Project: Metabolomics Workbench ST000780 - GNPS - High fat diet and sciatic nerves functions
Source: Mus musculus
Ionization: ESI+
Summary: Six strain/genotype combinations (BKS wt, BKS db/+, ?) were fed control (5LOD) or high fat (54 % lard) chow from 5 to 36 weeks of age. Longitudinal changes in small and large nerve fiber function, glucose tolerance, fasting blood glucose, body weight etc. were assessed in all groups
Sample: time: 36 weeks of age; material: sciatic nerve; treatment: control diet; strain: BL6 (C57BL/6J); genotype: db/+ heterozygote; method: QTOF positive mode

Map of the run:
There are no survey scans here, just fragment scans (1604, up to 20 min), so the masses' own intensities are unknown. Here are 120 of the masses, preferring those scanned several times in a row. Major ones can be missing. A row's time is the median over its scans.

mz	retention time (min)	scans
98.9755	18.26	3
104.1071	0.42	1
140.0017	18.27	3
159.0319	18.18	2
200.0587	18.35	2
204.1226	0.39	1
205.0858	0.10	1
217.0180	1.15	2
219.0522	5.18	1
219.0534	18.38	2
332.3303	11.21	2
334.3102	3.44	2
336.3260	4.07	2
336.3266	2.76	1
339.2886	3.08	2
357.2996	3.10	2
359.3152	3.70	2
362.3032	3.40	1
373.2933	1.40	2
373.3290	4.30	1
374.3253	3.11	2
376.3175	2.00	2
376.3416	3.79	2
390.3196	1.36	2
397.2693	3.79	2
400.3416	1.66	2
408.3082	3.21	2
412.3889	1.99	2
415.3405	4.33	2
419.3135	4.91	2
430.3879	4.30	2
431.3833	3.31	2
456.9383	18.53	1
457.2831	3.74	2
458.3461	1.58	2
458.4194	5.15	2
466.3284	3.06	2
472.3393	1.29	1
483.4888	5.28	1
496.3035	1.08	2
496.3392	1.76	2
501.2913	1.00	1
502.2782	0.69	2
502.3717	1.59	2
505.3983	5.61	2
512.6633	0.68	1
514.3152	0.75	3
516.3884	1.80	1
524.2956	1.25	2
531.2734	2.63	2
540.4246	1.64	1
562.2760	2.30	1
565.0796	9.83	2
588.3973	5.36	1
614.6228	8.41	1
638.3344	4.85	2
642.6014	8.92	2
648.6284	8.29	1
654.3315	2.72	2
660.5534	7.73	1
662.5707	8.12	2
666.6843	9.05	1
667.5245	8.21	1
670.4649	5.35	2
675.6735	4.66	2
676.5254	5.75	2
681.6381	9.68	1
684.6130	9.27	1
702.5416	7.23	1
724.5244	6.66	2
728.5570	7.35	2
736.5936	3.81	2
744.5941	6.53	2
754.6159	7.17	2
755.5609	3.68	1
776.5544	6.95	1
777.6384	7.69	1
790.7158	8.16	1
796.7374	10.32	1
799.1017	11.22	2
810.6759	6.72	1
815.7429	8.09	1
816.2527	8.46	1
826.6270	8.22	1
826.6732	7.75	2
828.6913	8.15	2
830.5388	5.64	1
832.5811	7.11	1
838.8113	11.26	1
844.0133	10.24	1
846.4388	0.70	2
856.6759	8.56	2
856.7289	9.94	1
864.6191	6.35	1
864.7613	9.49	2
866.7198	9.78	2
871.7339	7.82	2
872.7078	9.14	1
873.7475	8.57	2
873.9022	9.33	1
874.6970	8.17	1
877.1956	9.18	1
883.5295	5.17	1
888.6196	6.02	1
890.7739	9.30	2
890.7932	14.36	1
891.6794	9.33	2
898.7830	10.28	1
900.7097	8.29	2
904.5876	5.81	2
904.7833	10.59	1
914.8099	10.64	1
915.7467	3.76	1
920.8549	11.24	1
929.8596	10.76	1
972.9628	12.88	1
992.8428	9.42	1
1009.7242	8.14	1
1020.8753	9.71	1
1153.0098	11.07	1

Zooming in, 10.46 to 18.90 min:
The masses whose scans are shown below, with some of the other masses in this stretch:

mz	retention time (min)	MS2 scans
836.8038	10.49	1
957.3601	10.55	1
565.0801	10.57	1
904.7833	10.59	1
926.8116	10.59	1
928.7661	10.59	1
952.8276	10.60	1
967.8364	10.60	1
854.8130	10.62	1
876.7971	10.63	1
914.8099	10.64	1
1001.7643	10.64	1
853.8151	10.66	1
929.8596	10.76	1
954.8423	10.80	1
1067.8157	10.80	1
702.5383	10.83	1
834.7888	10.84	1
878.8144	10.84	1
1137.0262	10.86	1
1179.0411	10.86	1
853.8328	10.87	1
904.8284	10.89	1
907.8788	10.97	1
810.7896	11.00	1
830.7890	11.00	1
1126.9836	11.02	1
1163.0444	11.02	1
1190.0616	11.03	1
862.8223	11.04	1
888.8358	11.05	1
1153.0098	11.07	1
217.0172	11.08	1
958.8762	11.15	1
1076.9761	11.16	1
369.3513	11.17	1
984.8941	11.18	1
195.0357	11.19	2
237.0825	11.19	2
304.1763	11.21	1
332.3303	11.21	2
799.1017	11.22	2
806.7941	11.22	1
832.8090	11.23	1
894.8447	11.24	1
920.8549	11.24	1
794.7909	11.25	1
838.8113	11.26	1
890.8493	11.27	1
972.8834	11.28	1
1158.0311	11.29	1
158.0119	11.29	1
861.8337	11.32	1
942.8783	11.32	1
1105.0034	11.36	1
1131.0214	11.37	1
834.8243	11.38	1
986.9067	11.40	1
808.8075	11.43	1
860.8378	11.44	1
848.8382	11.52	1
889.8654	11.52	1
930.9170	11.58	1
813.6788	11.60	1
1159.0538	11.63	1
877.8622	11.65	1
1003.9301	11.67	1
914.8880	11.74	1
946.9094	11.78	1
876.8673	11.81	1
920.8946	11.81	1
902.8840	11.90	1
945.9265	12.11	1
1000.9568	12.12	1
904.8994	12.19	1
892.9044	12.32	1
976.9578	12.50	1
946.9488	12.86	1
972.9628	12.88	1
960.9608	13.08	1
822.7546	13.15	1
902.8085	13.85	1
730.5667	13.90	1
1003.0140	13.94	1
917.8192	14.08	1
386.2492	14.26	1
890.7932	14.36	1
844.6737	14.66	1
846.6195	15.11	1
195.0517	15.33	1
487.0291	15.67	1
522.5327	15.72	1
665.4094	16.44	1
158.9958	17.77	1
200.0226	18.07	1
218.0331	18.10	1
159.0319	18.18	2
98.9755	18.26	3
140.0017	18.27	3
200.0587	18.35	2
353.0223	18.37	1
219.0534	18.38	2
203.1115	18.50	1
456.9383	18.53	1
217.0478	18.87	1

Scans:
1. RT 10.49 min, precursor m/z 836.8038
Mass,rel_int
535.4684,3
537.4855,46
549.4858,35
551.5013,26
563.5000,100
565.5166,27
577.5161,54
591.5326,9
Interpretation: Tentative composition C53H106NO5+. Much of the strong signal is not assigned to this ion.

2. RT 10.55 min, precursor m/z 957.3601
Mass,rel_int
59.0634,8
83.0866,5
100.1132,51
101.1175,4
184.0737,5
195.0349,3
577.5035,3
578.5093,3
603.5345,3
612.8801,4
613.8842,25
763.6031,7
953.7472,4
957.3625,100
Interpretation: Fragments with one fitting formula: 100.1132 C6H14N+, 83.0866 C6H11+.

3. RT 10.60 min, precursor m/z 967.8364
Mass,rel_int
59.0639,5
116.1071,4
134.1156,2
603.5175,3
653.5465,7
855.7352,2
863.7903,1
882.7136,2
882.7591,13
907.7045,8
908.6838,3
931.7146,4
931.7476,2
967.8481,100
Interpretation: The ion is C61H111N2O6+. This ion alone may not settle the call.

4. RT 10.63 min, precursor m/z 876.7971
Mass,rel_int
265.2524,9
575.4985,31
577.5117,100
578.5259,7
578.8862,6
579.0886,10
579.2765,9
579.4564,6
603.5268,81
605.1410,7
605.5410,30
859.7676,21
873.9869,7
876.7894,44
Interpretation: Tentative composition C55H106NO6+. This spectrum alone may not be enough to confirm it.

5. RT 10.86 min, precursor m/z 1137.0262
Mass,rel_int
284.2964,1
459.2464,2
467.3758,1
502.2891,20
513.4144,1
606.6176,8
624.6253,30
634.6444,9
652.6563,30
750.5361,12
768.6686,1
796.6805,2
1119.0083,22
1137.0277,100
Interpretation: A weak lead: HexCer 64:2;O3, C70H135NO9, [M+H]+. What was isolated is the M+2 isotope of that ion.

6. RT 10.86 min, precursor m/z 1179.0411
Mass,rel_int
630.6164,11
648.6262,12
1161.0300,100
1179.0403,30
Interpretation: Likely formula C72H139NO10 ([M+H]+, ion C72H140NO10+).
Peak assignments: 1179.0403: precursor; 1161.0300: C72H138NO9+ (H2O lost)
Chance of each structure for C72H139NO10 [M+H]+: CCCCCCCCCCCCCC=CC(O)C(COC1OC(CO)C(O)C(O)C1OC(=O)CCCCCCCCCCCCCCCCCCCCCCC)NC(=O)C(O)CCCCCCCCCCCCCCCCCCCCCC: 25%; not listed: 75%

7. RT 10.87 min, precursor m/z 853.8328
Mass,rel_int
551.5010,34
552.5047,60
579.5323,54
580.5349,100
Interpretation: Tentative composition C53H109N2O5+. This ion alone may not settle the call. Much of the strong signal is not assigned to this ion.

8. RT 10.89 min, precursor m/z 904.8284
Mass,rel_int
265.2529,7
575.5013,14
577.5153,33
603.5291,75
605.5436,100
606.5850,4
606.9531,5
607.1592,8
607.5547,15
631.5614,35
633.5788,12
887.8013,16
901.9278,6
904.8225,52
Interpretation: Lipid: TG 54:2 (C57H106O6, [M+NH4]+).
Peak assignments: 904.8225: precursor; 887.8013: C57H107O6+ (NH3 lost); 633.5788: C41H77O4+; 631.5614: C41H75O4+; 606.5850: C39H76NO3+; 577.5153: C37H69O4+; 575.5013: C37H67O4+; 265.2529: C18H33O+

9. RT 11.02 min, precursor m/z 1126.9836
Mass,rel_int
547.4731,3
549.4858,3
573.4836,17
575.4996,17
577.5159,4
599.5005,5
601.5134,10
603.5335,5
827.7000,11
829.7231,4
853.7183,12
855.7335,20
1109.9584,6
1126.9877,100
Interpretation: Tentative composition C71H132NO8+.

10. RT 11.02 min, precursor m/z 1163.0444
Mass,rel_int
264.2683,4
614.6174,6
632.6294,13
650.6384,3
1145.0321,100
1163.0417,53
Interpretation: Tentative composition C72H138NO9+. What was isolated is the M+2 isotope of that ion.

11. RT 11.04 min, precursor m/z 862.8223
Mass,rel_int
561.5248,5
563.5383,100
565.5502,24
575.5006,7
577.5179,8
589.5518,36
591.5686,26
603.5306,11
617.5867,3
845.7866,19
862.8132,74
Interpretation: C55H104O5, [M+NH4]+: TG O-52:2 or an isomer (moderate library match). Compound class: ether triacylglycerol.
Peak assignments: 862.8132: precursor; 591.5686: C39H75O3+; 589.5518: C39H73O3+; 577.5179: C37H69O4+; 563.5383: C37H71O3+; 561.5248: C37H69O3+

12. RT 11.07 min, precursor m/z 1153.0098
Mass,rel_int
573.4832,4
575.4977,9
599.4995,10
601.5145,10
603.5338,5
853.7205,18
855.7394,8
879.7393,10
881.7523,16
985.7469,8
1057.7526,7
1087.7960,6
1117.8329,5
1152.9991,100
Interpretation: The ion is C73H134NO8+.

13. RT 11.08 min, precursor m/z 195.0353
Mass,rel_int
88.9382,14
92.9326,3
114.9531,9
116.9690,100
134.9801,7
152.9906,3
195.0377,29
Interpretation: Reads as inorganic or metal-containing ion.

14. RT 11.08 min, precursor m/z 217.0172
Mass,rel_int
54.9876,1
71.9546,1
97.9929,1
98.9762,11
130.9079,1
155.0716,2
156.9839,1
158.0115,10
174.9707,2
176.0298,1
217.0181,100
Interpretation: Probably not a sample metabolite as such: iron adduct ion, FeC10H11NO+.

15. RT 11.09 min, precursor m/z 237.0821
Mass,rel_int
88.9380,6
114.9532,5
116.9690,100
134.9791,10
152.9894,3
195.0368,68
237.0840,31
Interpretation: Reads as inorganic or metal-containing ion.

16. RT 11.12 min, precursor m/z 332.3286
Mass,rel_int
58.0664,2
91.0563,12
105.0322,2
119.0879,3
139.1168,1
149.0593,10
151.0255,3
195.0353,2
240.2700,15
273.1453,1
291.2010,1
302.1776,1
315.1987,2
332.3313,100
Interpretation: Fragments with one fitting formula: 58.0664 C3H8N+.

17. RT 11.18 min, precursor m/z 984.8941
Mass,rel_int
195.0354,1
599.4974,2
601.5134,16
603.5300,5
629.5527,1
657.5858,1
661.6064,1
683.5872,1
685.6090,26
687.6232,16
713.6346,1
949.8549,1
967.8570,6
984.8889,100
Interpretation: The ion is C63H118NO6+. This scan alone may not settle the call.

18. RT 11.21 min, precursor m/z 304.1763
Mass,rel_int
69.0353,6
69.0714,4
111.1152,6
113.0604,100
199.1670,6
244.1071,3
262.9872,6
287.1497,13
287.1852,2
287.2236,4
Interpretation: Neutral losses: NH3 to 287.1497. Fragments with one fitting formula: 113.0604 C6H9O2+. Tentative formulas, best first: C14H26NO6+, score 0.16.

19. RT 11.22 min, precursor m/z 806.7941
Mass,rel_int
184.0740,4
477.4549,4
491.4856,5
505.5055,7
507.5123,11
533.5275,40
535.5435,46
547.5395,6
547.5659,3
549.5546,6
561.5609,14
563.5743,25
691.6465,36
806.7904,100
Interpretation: Tentative composition C52H104NO4+.
Peak assignments: 806.7904: precursor; 563.5743: C38H75O2+; 561.5609: C38H73O2+; 535.5435: C36H71O2+; 533.5275: C36H69O2+; 507.5123: C34H67O2+; 491.4856: C33H63O2+

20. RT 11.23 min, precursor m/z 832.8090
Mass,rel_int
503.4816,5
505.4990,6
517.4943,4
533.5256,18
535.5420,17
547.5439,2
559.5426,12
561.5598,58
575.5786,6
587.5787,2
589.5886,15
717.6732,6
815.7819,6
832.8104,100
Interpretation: Tentative composition C54H106NO4+.
Peak assignments: 832.8104: precursor; 815.7819: C54H103O4+ (NH3 lost); 717.6732: C47H89O4+ (C7H17N lost); 589.5886: C40H77O2+; 575.5786: C39H75O2+; 561.5598: C38H73O2+; 559.5426: C38H71O2+; 535.5420: C36H71O2+; 533.5256: C36H69O2+; 517.4943: C35H65O2+; 505.4990: C34H65O2+; 503.4816: C34H63O2+

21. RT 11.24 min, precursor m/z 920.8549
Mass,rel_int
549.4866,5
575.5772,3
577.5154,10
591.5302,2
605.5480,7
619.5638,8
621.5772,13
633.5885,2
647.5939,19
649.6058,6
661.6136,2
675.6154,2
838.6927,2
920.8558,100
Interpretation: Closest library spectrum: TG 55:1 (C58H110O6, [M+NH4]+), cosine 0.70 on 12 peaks; too weak to name it.

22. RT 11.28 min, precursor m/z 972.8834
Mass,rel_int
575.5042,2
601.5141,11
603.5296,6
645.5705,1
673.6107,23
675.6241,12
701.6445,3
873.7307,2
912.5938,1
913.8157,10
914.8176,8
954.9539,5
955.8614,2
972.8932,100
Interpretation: Tentative composition C62H118NO6+.
Peak assignments: 972.8932: precursor; 914.8176: C58H108NO6+ (C4H10 lost); 913.8157: C59H109O6+ (C3H9N lost); 701.6445: C46H85O4+; 675.6241: C44H83O4+; 673.6107: C44H81O4+; 575.5042: C37H67O4+

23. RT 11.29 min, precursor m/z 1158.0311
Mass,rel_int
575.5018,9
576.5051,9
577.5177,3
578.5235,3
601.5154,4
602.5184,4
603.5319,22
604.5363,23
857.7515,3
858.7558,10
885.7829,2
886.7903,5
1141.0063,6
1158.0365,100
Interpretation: Tentative composition C73H138NO8+. What was isolated is the M+1 isotope of that ion.

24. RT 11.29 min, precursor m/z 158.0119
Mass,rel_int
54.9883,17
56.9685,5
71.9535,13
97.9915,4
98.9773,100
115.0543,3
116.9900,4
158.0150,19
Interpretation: Reads as inorganic or metal-containing ion.

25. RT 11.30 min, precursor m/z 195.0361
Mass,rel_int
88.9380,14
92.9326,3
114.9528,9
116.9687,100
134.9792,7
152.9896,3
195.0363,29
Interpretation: Reads as inorganic or metal-containing ion.

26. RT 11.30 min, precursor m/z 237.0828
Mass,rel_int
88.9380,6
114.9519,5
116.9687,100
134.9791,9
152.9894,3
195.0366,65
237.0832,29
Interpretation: Reads as inorganic or metal-containing ion.

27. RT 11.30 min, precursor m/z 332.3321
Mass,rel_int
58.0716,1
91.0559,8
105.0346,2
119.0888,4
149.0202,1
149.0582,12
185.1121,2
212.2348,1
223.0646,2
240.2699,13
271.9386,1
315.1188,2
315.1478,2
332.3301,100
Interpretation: Tentative composition C23H42N+. This scan alone may not settle the call.

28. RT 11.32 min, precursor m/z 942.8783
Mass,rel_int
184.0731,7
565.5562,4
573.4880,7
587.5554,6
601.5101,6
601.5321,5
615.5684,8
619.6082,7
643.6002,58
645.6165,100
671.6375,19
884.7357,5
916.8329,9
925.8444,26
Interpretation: Tentative composition C61H116NO5+.
Peak assignments: 671.6375: C45H83O3+; 645.6165: C43H81O3+; 643.6002: C43H79O3+; 615.5684: C41H75O3+; 573.4880: C37H65O4+; 565.5562: C37H73O3+

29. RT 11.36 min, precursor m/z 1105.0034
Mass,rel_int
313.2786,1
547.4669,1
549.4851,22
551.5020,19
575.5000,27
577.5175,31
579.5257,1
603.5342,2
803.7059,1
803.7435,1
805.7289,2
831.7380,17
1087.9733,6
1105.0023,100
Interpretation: The ion is C69H134NO8+.

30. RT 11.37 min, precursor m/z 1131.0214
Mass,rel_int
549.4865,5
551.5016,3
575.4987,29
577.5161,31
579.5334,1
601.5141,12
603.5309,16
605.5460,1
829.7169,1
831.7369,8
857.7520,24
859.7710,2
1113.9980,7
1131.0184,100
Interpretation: The ion is C71H136NO8+.

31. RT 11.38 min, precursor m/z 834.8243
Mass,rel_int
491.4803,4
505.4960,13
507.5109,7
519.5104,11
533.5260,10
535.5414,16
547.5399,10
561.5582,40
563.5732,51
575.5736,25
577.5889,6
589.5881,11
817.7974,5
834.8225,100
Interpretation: Neutral losses: NH3 to 817.7974. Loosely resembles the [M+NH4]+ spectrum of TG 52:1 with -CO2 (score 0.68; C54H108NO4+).

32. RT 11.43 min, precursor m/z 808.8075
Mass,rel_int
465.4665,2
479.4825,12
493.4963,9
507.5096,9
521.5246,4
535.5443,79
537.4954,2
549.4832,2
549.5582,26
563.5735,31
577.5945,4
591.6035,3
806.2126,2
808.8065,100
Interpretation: Tentative composition C52H106NO4+.
Peak assignments: 808.8065: precursor; 577.5945: C39H77O2+; 563.5735: C38H75O2+; 549.5582: C37H73O2+; 535.5443: C36H71O2+; 493.4963: C33H65O2+; 479.4825: C32H63O2+

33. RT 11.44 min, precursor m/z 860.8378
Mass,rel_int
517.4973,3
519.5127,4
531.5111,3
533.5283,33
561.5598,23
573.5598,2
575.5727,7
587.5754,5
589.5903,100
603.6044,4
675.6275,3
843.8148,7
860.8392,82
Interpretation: Tentative composition C56H110NO4+. This ion alone may not settle the call.
Peak assignments: 860.8392: precursor; 843.8148: C56H107O4+ (NH3 lost); 589.5903: C40H77O2+; 587.5754: C40H75O2+; 575.5727: C39H75O2+; 561.5598: C38H73O2+; 533.5283: C36H69O2+; 519.5127: C35H67O2+

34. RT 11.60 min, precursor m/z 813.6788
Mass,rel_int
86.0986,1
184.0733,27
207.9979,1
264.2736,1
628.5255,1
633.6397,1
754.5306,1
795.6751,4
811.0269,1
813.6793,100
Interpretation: SM 42:2;O2, C47H93N2O6P, [M+H]+; sphingomyelin by its class-specific fragments.
Peak assignments: 813.6793: precursor; 795.6751: C47H92N2O5P+ (H2O lost); 184.0733: C5H15NO4P+

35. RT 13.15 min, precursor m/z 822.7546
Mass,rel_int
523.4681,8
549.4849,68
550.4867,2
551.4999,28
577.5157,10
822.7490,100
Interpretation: [M+NH4]+ of TG 48:1, C51H96O6 (rule-based lipid annotation).
Peak assignments: 822.7490: precursor; 577.5157: C37H69O4+; 551.4999: C35H67O4+; 549.4849: C35H65O4+

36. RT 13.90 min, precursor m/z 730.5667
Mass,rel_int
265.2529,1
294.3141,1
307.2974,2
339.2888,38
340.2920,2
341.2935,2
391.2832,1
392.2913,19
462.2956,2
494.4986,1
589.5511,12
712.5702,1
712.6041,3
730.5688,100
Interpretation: Likely formula C41H80NO7P ([M+H]+, ion C41H81NO7P+). Class: Glycerophospholipids.
Peak assignments: 730.5688: precursor; 462.2956: C23H45NO6P+; 392.2913: C20H43NO4P+; 339.2888: C21H39O3+; 307.2974: C21H39O+

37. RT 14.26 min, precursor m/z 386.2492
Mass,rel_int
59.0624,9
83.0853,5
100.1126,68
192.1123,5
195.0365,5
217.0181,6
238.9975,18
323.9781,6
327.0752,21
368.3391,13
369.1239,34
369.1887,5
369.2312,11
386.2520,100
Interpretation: Fragments with one fitting formula: 100.1126 C6H14N+, 83.0853 C6H11+.

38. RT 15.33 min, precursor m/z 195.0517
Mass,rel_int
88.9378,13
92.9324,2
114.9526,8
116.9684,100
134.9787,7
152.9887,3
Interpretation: Reads as inorganic or metal-containing ion.

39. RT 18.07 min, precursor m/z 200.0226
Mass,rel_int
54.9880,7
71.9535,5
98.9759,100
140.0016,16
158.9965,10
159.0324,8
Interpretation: Probably not a sample metabolite as such: calcium adduct ion, CaC6H10NO4+.

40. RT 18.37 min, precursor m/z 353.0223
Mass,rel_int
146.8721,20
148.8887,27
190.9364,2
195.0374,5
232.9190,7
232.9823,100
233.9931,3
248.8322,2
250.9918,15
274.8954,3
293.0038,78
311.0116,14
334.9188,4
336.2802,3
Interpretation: Neutral losses: C2H2O to 311.0116, C2H4O2 to 293.0038.

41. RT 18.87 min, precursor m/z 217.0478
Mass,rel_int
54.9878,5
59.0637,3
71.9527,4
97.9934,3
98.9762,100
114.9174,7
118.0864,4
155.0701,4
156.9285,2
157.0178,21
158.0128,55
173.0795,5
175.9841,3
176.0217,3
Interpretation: Probably not a sample metabolite as such: calcium adduct ion, CaC4H14N2O4Na+.

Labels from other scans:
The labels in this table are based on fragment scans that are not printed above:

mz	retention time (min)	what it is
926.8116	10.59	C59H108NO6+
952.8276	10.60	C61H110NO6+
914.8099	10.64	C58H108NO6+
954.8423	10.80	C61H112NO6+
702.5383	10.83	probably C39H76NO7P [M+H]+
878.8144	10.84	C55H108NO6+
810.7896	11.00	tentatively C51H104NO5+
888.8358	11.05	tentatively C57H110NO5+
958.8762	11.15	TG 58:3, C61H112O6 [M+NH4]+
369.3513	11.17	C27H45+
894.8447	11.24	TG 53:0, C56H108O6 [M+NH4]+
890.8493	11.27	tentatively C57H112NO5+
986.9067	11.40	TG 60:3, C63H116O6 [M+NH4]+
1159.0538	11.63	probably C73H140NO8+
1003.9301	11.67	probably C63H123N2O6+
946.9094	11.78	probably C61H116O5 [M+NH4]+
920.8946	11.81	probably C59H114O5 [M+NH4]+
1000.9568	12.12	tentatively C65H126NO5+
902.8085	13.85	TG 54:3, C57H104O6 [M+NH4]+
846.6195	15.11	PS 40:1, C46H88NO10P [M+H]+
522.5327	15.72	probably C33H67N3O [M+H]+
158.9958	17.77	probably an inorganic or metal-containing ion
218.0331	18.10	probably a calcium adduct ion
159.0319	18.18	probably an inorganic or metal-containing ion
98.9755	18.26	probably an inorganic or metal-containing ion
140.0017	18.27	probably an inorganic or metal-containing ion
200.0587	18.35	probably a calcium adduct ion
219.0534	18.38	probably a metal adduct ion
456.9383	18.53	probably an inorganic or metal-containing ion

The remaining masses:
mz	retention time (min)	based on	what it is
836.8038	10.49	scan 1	tentatively C53H106NO5+ (the spectrum may be mixed)
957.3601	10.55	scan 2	no label
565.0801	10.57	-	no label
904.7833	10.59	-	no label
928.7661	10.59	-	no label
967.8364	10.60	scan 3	probably C61H111N2O6+
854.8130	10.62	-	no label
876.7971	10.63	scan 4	tentatively C55H106NO6+
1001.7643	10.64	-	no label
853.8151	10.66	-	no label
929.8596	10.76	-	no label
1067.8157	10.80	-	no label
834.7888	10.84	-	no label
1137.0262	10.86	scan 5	perhaps an isotope peak of C70H136NO9+
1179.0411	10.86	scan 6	probably C72H139NO10 [M+H]+
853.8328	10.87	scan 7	tentatively C53H109N2O5+ (the spectrum may be mixed)
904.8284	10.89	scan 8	TG 54:2, C57H106O6 [M+NH4]+
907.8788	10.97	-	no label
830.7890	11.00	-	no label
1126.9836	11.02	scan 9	tentatively C71H132NO8+
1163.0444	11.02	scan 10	perhaps an isotope peak of C72H138NO9+
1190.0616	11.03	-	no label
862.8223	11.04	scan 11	tentatively TG O-52:2 or an isomer, C55H104O5 [M+NH4]+
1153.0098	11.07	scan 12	probably C73H134NO8+
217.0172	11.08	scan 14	probably an iron adduct ion
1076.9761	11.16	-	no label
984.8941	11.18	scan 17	probably C63H118NO6+
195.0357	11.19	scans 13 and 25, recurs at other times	probably an inorganic or metal-containing ion (perhaps background, or a peak's tail)
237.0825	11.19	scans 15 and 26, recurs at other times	probably an inorganic or metal-containing ion (perhaps background, or a peak's tail)
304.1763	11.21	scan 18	no label
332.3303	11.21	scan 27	tentatively C23H42N+
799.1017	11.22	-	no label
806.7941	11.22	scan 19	tentatively C52H104NO4+
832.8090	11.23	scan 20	tentatively C54H106NO4+
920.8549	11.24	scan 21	no label
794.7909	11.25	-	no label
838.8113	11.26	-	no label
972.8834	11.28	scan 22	tentatively C62H118NO6+
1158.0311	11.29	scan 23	perhaps an isotope peak of C73H138NO8+
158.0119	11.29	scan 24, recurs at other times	probably an inorganic or metal-containing ion (perhaps background, or a peak's tail)
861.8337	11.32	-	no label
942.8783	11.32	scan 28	tentatively C61H116NO5+
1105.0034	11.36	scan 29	probably C69H134NO8+
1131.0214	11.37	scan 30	probably C71H136NO8+
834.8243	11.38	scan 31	no label
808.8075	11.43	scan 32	tentatively C52H106NO4+
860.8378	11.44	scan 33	tentatively C56H110NO4+
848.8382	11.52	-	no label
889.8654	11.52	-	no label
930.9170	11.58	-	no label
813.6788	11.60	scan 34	SM 42:2;O2, C47H93N2O6P [M+H]+
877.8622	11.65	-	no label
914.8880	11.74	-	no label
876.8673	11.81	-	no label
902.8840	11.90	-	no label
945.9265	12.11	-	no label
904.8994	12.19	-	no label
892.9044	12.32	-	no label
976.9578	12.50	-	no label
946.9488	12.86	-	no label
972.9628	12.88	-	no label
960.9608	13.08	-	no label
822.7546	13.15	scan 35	TG 48:1, C51H96O6 [M+NH4]+
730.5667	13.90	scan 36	probably C41H80NO7P [M+H]+
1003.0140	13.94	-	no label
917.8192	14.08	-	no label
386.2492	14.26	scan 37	no label
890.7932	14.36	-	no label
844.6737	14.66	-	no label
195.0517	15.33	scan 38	probably an inorganic or metal-containing ion
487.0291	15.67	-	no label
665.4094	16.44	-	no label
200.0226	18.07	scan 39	probably a calcium adduct ion
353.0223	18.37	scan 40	no label
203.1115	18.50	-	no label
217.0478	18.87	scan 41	probably a calcium adduct ion